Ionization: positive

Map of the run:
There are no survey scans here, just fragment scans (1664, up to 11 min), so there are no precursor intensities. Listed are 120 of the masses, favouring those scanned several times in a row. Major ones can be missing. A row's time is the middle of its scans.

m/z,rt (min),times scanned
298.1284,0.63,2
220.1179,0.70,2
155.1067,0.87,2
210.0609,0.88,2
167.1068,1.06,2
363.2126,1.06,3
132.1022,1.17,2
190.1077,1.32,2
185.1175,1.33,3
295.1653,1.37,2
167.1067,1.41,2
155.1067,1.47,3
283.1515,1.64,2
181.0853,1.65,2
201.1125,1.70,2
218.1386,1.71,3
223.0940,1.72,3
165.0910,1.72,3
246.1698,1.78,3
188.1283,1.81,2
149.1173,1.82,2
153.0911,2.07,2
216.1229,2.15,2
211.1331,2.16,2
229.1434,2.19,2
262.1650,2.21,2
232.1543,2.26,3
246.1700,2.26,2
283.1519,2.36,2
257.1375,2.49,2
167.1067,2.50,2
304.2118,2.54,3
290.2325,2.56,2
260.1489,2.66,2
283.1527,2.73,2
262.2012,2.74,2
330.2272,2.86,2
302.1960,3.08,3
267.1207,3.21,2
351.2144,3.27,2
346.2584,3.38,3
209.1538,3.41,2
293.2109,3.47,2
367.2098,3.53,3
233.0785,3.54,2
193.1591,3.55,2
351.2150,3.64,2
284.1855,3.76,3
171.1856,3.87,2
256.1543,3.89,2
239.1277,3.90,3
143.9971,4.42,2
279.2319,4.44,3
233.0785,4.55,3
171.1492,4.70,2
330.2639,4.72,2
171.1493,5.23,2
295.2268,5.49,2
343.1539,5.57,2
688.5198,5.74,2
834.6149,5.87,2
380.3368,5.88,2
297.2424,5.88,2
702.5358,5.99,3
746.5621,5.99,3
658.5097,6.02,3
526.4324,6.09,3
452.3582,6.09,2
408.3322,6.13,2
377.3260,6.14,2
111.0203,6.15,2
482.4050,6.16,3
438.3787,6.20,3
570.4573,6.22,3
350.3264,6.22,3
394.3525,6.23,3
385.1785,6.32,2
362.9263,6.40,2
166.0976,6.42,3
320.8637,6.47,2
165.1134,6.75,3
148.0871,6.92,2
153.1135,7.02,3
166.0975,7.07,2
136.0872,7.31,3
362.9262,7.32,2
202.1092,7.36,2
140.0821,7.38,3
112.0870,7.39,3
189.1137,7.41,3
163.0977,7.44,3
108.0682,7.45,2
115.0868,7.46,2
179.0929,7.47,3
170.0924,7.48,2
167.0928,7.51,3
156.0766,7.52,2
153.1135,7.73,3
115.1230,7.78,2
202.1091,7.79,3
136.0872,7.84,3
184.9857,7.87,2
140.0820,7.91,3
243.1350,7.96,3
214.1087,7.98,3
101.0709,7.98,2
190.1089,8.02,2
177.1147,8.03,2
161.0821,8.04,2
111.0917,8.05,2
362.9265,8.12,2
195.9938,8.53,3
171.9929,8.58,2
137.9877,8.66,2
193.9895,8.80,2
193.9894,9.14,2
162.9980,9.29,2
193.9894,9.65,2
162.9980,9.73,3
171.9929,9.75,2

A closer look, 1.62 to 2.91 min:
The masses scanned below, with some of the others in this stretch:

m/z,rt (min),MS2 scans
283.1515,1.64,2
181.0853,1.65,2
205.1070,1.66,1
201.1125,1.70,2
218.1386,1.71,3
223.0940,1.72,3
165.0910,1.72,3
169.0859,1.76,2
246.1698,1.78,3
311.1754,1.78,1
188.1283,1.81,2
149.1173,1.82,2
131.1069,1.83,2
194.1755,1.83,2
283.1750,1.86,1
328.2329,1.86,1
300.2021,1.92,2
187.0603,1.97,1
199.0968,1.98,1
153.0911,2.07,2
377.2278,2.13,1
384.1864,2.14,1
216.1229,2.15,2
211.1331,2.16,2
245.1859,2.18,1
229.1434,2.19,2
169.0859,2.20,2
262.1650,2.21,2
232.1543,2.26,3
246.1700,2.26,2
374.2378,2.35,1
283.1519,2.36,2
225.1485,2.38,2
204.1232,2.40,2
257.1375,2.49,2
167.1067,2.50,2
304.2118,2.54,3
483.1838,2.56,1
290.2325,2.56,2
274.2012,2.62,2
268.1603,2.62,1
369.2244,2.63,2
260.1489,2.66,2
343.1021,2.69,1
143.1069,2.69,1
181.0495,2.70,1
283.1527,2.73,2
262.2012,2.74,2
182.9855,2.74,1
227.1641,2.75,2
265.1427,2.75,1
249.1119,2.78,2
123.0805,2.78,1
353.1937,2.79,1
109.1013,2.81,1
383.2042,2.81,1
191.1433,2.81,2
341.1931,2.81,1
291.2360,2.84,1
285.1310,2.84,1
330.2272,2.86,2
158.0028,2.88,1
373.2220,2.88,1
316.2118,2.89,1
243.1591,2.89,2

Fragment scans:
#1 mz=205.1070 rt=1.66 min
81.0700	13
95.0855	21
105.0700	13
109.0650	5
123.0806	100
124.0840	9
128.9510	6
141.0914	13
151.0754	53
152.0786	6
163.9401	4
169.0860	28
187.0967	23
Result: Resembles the [M+H]+ spectrum of Hydroxysebacic acid (O=C(O)CCCCCCC(O)CC(=O)O, m/z 219.1227); the precursor differs by -CH2. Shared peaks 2, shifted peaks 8. Likely C9H16O5, observed as [M+H]+. Treat the relationship as a lead only.
Assigned peaks: 187.0967 C9H15O4+ (loss of H2O) | 169.0860 C9H13O3+ (loss of 2 H2O) | 151.0754 C9H11O2+ (loss of 3 H2O) | 141.0914 C8H13O2+ (loss of CH2O2 + H2O) | 123.0806 C8H11O+ | 109.0650 C7H9O+ | 105.0700 C8H9+ | 95.0855 C7H11+ | 81.0700 C6H9+

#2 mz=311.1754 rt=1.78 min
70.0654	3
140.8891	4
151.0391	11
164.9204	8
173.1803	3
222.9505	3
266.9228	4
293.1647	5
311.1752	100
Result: Tentative composition C19H23N2O2+. A better scan would help confirm this.

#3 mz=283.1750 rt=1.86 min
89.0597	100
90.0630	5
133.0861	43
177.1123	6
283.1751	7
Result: [M+H]+, C12H26O7, OCCOCCOCCOCCOCCOCCO, Hexaethylene glycol [level 2]. (Organooxygen compounds).
Assigned peaks: 283.1751 C12H27O7+ precursor | 177.1123 C8H17O4+ (*CCOCCOCCOCCO) | 133.0861 C6H13O3+ (*CCOCCOCCO) | 89.0597 C4H9O2+ (*CCOCCO)

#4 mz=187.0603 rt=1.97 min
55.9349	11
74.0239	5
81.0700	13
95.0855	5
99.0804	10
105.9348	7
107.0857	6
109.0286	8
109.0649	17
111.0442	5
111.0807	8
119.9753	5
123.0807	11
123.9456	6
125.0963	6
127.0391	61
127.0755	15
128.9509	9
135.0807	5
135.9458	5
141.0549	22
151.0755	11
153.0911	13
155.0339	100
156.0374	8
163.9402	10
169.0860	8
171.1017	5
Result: Likely formula C8H10O5 ([M+H]+, ion C8H11O5+). Estimated probability 0.79.
Assigned peaks: 155.0339 C7H7O4+ (loss of CH4O) | 141.0549 C7H9O3+ (loss of CH2O2) | 127.0391 C6H7O3+ (loss of C2H4O2) | 111.0442 C6H7O2+ (loss of C2H4O3) | 109.0649 C7H9O+ (loss of CH2O4) | 109.0286 C6H5O2+ (loss of C2H6O3) | 99.0804 C6H11O+ (loss of C2O4) | 81.0700 C6H9+
Candidates for C8H10O5 [M+H]+, with the chance of each: methyl 2-(3-methoxy-5-oxo-2H-furan-2-yl)acetate, COC(=O)CC1OC(=O)C=C1OC (33%) | methyl 2-(4-hydroxy-3-methyl-5-oxo-2H-furan-2-yl)acetate, COC(=O)CC1OC(=O)C(O)=C1C (4%) | methyl 3-(2,5-dioxooxolan-3-yl)propanoate, COC(=O)CCC1CC(=O)OC1=O (3%) | something else (60%)

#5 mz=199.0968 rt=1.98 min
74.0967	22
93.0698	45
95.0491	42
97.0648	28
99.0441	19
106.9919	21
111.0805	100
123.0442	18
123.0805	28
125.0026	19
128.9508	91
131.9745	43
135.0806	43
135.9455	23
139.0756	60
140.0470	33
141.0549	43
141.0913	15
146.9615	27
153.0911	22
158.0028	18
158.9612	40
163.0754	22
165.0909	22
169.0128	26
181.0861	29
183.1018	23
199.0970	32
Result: Ion formula C10H15O4+; adduct and structure open. Estimated probability 0.99.
Assigned peaks: 199.0970 C10H15O4+ precursor | 181.0861 C10H13O3+ (loss of H2O) | 163.0754 C10H11O2+ (loss of 2 H2O) | 153.0911 C9H13O2+ (loss of CH2O2) | 141.0913 C8H13O2+ (loss of C2H2O2) | 141.0549 C7H9O3+ (loss of C3H6O) | 140.0470 C7H8O3+• | 139.0756 C8H11O2+ (loss of C2H4O2) | 135.0806 C9H11O+ (loss of CH2O2 + H2O) | 123.0805 C8H11O+ (loss of C2H4O3) | 123.0442 C7H7O2+ (loss of C3H8O2) | 111.0805 C7H11O+ (loss of C3H4O3) | 99.0441 C5H7O2+ | 97.0648 C6H9O+ | 95.0491 C6H7O+ | 93.0698 C7H9+
Candidates for C10H14O4 [M+H]+, with the chance of each: 1-(2-methyl-5-oxooxolan-2-yl)pentane-1,4-dione, CC(=O)CCC(=O)C1(C)CCC(=O)O1 (13%) | something else (87%)

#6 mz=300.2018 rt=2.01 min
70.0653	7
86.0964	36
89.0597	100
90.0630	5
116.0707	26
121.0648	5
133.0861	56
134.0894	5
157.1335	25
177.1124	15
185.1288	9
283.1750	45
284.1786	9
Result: Comes out with scan 3, and the two masses fit one molecule, C12H26O7, as [M+H]+ there and [M+NH4]+ here. So this ion is probably C12H30NO7+.
Assigned peaks: 283.1750 C12H27O7+ (loss of NH3) | 133.0861 C6H13O3+ | 121.0648 C8H9O+ | 89.0597 C4H9O2+

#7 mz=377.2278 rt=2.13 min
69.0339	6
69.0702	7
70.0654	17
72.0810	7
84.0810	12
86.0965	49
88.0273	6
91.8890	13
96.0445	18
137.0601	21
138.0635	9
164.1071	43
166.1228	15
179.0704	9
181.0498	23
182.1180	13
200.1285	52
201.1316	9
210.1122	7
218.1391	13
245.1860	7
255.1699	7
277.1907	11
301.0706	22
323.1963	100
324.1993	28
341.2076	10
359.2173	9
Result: Likely formula C17H32N2O7 ([M+H]+, ion C17H33N2O7+). Estimated probability 0.86.
Assigned peaks: 359.2173 C17H31N2O6+ (loss of H2O) | 341.2076 C17H29N2O5+ (loss of 2 H2O) | 323.1963 C17H27N2O4+ (loss of 3 H2O) | 277.1907 C16H25N2O2+ | 255.1699 C13H23N2O3+ | 245.1860 C12H25N2O3+ | 218.1391 C10H20NO4+ | 200.1285 C10H18NO3+ | 182.1180 C10H16NO2+ | 181.0498 C9H9O4+ | 179.0704 C10H11O3+ | 166.1228 C10H16NO+ | 164.1071 C10H14NO+ | 137.0601 C8H9O2+ | 96.0445 C5H6NO+ | 86.0965 C5H12N+ | 84.0810 C5H10N+ | 72.0810 C4H10N+ | 70.0654 C4H8N+ | 69.0702 C5H9+ | 69.0339 C4H5O+

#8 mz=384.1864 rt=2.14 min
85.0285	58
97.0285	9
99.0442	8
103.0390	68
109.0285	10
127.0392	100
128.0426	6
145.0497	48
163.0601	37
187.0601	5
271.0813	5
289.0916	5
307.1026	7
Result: Likely formula C15H26O10 ([M+NH4]+, ion C15H30NO10+). Estimated probability 1.00.
Assigned peaks: 307.1026 C12H19O9+ | 289.0916 C12H17O8+ | 271.0813 C12H15O7+ | 187.0601 C8H11O5+ | 163.0601 C6H11O5+ | 145.0497 C6H9O4+ | 127.0392 C6H7O3+ | 109.0285 C6H5O2+ | 103.0390 C4H7O3+ | 99.0442 C5H7O2+ | 97.0285 C5H5O2+ | 85.0285 C4H5O2+
Candidates for C15H26O10 [M+NH4]+, with the chance of each: CC(C)OC1OC(COC(=O)CC(C)(O)CC(=O)O)C(O)C(O)C1O (22%) | CC(C)OC1OC(CO)C(OC(=O)CC(C)(O)CC(=O)O)C(O)C1O (13%) | something else (65%)

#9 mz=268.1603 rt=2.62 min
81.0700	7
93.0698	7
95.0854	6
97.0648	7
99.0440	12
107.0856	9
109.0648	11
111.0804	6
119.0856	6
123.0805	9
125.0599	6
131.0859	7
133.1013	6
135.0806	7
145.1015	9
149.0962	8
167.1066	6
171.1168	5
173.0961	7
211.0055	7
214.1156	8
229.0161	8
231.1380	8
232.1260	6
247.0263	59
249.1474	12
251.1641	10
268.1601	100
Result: Tentative composition C13H24NaO4+. The selected precursor is its M+1 isotope peak.

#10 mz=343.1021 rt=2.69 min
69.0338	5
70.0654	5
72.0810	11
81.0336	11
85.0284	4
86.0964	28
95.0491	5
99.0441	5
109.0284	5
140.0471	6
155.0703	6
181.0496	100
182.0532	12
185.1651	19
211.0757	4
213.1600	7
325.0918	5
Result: Precursor loses C6H10O5 to 181.0496. Small ions: 155.0703 C8H11O3+, 99.0441 C5H7O2+, 95.0491 C6H7O+, 86.0964 C5H12N+, 81.0336 C5H5O+, 72.0810 C4H10N+. Formula: undetermined. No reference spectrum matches.

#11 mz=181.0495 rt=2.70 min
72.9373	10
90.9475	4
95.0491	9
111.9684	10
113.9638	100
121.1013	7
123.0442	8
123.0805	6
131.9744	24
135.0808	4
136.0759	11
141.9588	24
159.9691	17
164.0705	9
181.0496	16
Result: Ion formula C9H9O4+; adduct and structure open. May be an in-source fragment. Much of the strong signal is not assigned to this ion.

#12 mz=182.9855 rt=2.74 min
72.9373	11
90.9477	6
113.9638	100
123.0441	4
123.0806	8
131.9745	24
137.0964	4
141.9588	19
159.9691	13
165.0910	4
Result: Likely iron adduct ion: FeC5H7N2O2+. Estimated probability 0.93.

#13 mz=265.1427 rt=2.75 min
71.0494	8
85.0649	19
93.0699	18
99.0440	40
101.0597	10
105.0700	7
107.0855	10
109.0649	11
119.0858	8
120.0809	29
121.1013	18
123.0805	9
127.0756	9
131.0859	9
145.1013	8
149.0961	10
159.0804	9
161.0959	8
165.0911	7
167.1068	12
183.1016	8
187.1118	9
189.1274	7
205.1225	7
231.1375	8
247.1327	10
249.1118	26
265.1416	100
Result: Precursor loses H2O to 247.1327, C2H4O2 to 205.1225, C6H10O4 to 119.0858. Small ions: 149.0961 C10H13O+, 145.1013 C11H13+, 131.0859 C10H11+, 127.0756 C7H11O2+, 123.0805 C8H11O+, 121.1013 C9H13+, 120.0809 C8H10N+, 119.0858 C9H11+, 109.0649 C7H9O+, 107.0855 C8H11+, 105.0700 C8H9+, 101.0597 C5H9O2+, 99.0440 C5H7O2+, 93.0699 C7H9+, 85.0649 C5H9O+, 71.0494 C4H7O+. Formula: undetermined. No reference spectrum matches.

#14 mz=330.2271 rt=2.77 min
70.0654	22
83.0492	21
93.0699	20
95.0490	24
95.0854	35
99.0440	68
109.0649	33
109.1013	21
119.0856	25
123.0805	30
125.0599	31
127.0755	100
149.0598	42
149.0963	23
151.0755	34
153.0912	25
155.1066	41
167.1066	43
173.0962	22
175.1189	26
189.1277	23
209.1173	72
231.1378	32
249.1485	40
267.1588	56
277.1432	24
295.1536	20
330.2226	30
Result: Tentative composition C17H32NO5+. Estimated probability 0.79.
Assigned peaks: 267.1588 C15H23O4+ | 249.1485 C15H21O3+ | 231.1378 C15H19O2+ | 173.0962 C12H13O+ | 167.1066 C10H15O2+ | 155.1066 C9H15O2+ | 153.0912 C9H13O2+ | 151.0755 C9H11O2+ | 149.0963 C10H13O+ | 149.0598 C9H9O2+ | 127.0755 C7H11O2+ | 125.0599 C7H9O2+ | 123.0805 C8H11O+ | 119.0856 C9H11+ | 109.1013 C8H13+ | 109.0649 C7H9O+ | 99.0440 C5H7O2+ | 95.0854 C7H11+ | 95.0490 C6H7O+ | 93.0699 C7H9+ | 83.0492 C5H7O+

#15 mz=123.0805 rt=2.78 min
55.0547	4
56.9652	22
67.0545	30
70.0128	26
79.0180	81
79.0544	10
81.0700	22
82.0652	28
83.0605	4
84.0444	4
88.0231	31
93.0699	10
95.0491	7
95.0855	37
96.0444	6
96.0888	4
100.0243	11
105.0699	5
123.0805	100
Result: Likely formula C8H10O ([M+H]+, ion C8H11O+). Estimated probability 0.85.
Assigned peaks: 123.0805 C8H11O+ precursor | 105.0699 C8H9+ (loss of H2O) | 95.0855 C7H11+ (loss of CO) | 95.0491 C6H7O+ (loss of C2H4) | 93.0699 C7H9+ (loss of CH2O) | 81.0700 C6H9+ (loss of C2H2O) | 79.0544 C6H7+ (loss of C2H4O) | 79.0180 C5H3O+ (loss of C3H8) | 67.0545 C5H7+ (loss of C3H4O) | 55.0547 C4H7+ (loss of C4H4O)

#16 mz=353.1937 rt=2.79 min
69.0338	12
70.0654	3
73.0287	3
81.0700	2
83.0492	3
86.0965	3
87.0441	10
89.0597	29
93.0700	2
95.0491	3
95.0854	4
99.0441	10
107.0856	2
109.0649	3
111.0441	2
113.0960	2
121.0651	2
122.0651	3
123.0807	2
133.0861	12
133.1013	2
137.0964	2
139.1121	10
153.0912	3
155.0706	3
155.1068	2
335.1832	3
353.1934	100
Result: Precursor loses H2O to 335.1832. Small ions: 155.1068 C9H15O2+, 155.0706 C8H11O3+, 139.1121 C9H15O+, 137.0964 C9H13O+, 133.1013 C10H13+, 133.0861 C6H13O3+, 123.0807 C8H11O+, 121.0651 C8H9O+, 113.0960 C7H13O+, 111.0441 C6H7O2+, 109.0649 C7H9O+, 107.0856 C8H11+, 99.0441 C5H7O2+, 95.0854 C7H11+, 95.0491 C6H7O+, 93.0700 C7H9+, 89.0597 C4H9O2+, 87.0441 C4H7O2+, 86.0965 C5H12N+, 83.0492 C5H7O+, 81.0700 C6H9+, 73.0287 C3H5O2+, 70.0654 C4H8N+, 69.0338 C4H5O+. Formula: undetermined. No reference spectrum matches.

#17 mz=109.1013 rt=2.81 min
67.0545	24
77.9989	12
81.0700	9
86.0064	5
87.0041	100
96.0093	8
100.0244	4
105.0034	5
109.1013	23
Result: Ion formula C8H13+; adduct and structure open. A better scan would help confirm this. Much of the strong signal is not assigned to this ion.

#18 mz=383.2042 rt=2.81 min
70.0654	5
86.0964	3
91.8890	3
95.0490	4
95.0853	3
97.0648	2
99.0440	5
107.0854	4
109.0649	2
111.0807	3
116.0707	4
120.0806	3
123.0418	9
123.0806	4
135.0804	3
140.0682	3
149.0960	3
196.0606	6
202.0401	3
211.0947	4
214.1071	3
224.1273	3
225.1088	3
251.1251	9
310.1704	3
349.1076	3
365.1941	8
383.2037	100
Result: Precursor loses H2O to 365.1941. Small ions: 149.0960 C10H13O+, 135.0804 C9H11O+, 123.0806 C8H11O+, 120.0806 C8H10N+, 116.0707 C5H10NO2+, 111.0807 C7H11O+, 109.0649 C7H9O+, 107.0854 C8H11+, 99.0440 C5H7O2+, 97.0648 C6H9O+, 95.0853 C7H11+, 95.0490 C6H7O+, 86.0964 C5H12N+, 70.0654 C4H8N+. Formula: undetermined. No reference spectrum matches.

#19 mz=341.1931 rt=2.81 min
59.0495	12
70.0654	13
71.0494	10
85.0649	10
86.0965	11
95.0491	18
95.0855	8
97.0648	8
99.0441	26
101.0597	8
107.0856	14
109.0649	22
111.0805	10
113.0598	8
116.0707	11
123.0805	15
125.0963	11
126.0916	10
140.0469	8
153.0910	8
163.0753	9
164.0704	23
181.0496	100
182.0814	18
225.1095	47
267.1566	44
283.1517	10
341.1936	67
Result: Small ions: 126.0916 C7H12NO+, 125.0963 C8H13O+, 123.0805 C8H11O+, 116.0707 C5H10NO2+, 113.0598 C6H9O2+, 111.0805 C7H11O+, 109.0649 C7H9O+, 107.0856 C8H11+, 101.0597 C5H9O2+, 99.0441 C5H7O2+, 97.0648 C6H9O+, 95.0855 C7H11+, 95.0491 C6H7O+, 86.0965 C5H12N+, 85.0649 C5H9O+, 71.0494 C4H7O+, 70.0654 C4H8N+, 59.0495 C3H7O+. Formula: undetermined. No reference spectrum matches.

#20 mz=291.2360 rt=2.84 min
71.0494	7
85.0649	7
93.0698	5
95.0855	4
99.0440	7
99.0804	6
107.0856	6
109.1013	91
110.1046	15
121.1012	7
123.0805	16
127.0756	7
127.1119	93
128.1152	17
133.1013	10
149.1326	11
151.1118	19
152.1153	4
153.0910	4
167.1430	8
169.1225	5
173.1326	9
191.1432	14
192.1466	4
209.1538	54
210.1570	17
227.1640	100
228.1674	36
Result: Small ions: 85.0649 C5H9O+, 71.0494 C4H7O+. Formula: undetermined. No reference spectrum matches.

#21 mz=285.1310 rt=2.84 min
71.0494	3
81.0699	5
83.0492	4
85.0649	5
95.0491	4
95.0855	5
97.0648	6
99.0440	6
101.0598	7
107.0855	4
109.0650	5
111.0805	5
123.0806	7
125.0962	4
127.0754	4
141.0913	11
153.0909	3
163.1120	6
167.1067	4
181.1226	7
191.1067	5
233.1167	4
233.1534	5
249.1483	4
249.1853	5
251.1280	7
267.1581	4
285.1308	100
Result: Tentatively the lipid MG 9:1;O2 (C12H22O6, [M+Na]+). Another ion of the same compound would help confirm this. Estimated probability 0.52.
Assigned peaks: 285.1308 C12H22NaO6+ precursor | 191.1067 C12H15O2+ | 181.1226 C11H17O2+ | 167.1067 C10H15O2+ | 163.1120 C11H15O+ | 153.0909 C9H13O2+ | 141.0913 C8H13O2+ | 127.0754 C7H11O2+ | 125.0962 C8H13O+ | 123.0806 C8H11O+ | 111.0805 C7H11O+ | 109.0650 C7H9O+ | 107.0855 C8H11+ | 101.0598 C5H9O2+ | 99.0440 C5H7O2+ | 97.0648 C6H9O+ | 95.0855 C7H11+ | 95.0491 C6H7O+ | 85.0649 C5H9O+ | 83.0492 C5H7O+ | 81.0699 C6H9+ | 71.0494 C4H7O+

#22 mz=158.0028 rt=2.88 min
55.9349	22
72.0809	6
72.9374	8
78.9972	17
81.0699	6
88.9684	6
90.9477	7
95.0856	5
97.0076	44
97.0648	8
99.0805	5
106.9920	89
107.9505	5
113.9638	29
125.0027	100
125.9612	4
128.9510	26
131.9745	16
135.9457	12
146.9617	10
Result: Likely iron adduct ion: FeC5H10O2+. A better scan would help confirm this. Estimated probability 0.95.

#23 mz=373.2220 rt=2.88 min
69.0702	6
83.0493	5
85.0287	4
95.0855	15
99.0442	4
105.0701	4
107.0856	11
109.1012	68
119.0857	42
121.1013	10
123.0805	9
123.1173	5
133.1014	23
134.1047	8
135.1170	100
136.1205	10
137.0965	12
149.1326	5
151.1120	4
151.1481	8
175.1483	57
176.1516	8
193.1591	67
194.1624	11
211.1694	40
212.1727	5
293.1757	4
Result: Likely formula C19H32O7 ([M+H]+, ion C19H33O7+). Estimated probability 0.98. Class: Fatty Acyls.
Assigned peaks: 293.1757 C17H25O4+ | 211.1694 C13H23O2+ | 193.1591 C13H21O+ | 175.1483 C13H19+ | 151.1481 C11H19+ | 151.1120 C10H15O+ | 149.1326 C11H17+ | 137.0965 C9H13O+ | 135.1170 C10H15+ | 133.1014 C10H13+ | 123.1173 C9H15+ | 123.0805 C8H11O+ | 121.1013 C9H13+ | 119.0857 C9H11+ | 109.1012 C8H13+ | 107.0856 C8H11+ | 105.0701 C8H9+ | 99.0442 C5H7O2+ | 95.0855 C7H11+ | 85.0287 C4H5O2+ | 83.0493 C5H7O+ | 69.0702 C5H9+
Candidates for C19H32O7 [M+H]+, with the chance of each: CC1=CC(=O)CC(C)(C)C1CCC(C)OC1OC(CO)C(O)C(O)C1O (12%) | something else (88%)

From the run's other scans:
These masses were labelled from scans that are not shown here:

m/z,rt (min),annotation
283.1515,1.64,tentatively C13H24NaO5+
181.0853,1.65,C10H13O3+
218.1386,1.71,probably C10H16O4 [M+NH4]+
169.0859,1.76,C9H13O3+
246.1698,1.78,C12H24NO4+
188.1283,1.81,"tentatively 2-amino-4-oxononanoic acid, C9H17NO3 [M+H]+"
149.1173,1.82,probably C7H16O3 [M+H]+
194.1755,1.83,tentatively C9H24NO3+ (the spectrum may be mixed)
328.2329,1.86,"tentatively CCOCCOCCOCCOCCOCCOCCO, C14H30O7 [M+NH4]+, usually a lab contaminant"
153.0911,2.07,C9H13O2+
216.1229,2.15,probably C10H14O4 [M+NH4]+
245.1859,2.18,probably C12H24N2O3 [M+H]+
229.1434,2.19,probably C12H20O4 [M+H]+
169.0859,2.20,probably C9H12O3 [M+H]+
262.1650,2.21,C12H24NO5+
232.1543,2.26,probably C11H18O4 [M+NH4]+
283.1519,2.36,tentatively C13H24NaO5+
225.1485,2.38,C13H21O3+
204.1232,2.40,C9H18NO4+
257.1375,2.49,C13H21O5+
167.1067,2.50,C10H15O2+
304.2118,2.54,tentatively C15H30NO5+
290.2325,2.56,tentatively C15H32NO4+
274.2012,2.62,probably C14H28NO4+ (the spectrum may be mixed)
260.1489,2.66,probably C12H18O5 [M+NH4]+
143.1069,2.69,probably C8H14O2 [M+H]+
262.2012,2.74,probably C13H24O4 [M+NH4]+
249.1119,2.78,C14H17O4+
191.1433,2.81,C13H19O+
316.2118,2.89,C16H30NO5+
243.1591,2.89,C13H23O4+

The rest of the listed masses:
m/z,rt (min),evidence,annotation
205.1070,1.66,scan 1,probably C9H16O5 [M+H]+
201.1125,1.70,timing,probably [M+H]+ of the molecule that gives 218.1386 (C10H16O4)
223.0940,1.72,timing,probably [M+Na]+ of the molecule that gives 218.1386 (C10H16O4)
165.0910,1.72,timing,probably [M+H-2H2O]+ of the molecule that gives 218.1386 (C10H16O4)
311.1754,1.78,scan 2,tentatively C19H23N2O2+
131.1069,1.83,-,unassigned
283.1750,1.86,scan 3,"putatively Hexaethylene glycol, C12H26O7 [M+H]+, usually a lab contaminant"
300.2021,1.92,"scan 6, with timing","probably [M+NH4]+ of the molecule that gives 283.1750 (putatively Hexaethylene glycol), usually a lab contaminant"
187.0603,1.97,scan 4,probably C8H10O5 [M+H]+
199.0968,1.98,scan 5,C10H15O4+
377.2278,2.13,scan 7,probably C17H32N2O7 [M+H]+
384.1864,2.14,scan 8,probably C15H26O10 [M+NH4]+
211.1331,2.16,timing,probably [M+H-H2O]+ of the molecule that gives 229.1434 (C12H20O4)
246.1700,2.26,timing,probably [M+NH4]+ of the molecule that gives 229.1434 (C12H20O4)
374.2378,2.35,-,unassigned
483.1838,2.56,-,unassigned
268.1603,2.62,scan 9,perhaps an isotope peak of C13H24NaO4+
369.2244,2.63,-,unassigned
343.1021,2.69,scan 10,unassigned
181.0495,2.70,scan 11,probably C9H9O4+ (the spectrum may be mixed)
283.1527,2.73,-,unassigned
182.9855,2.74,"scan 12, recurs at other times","probably an iron adduct ion (perhaps background, or a peak's tail)"
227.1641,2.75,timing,probably [M+H-H2O]+ of the molecule that gives 262.2012 (C13H24O4)
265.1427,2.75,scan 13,unassigned
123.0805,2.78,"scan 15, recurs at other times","probably C8H10O [M+H]+ (perhaps background, or a peak's tail)"
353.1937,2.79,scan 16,unassigned
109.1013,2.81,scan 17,probably C8H13+ (the spectrum may be mixed)
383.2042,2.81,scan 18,unassigned
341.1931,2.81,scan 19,unassigned
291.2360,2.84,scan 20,unassigned
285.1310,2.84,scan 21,"tentatively MG 9:1;O2, C12H22O6 [M+Na]+"
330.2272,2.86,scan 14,tentatively C17H32NO5+
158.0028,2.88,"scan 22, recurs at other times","probably an iron adduct ion (perhaps background, or a peak's tail)"
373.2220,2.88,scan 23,probably C19H32O7 [M+H]+

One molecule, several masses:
- At 1.71 min, 4 masses probably come from one molecule, C10H16O4: 218.1386 [M+NH4]+, 201.1125 [M+H]+, 223.0940 [M+Na]+ and 165.0910 [M+H-2H2O]+.
- At 1.86 min, 2 masses probably come from one molecule, putatively Hexaethylene glycol (C12H26O7), usually a lab contaminant: 283.1750 [M+H]+ and 300.2021 [M+NH4]+.
- At 2.19 min, 3 masses probably come from one molecule, C12H20O4: 229.1434 [M+H]+, 246.1700 [M+NH4]+ and 211.1331 [M+H-H2O]+.
- At 2.74 min, 2 masses probably come from one molecule, C13H24O4: 262.2012 [M+NH4]+ and 227.1641 [M+H-H2O]+.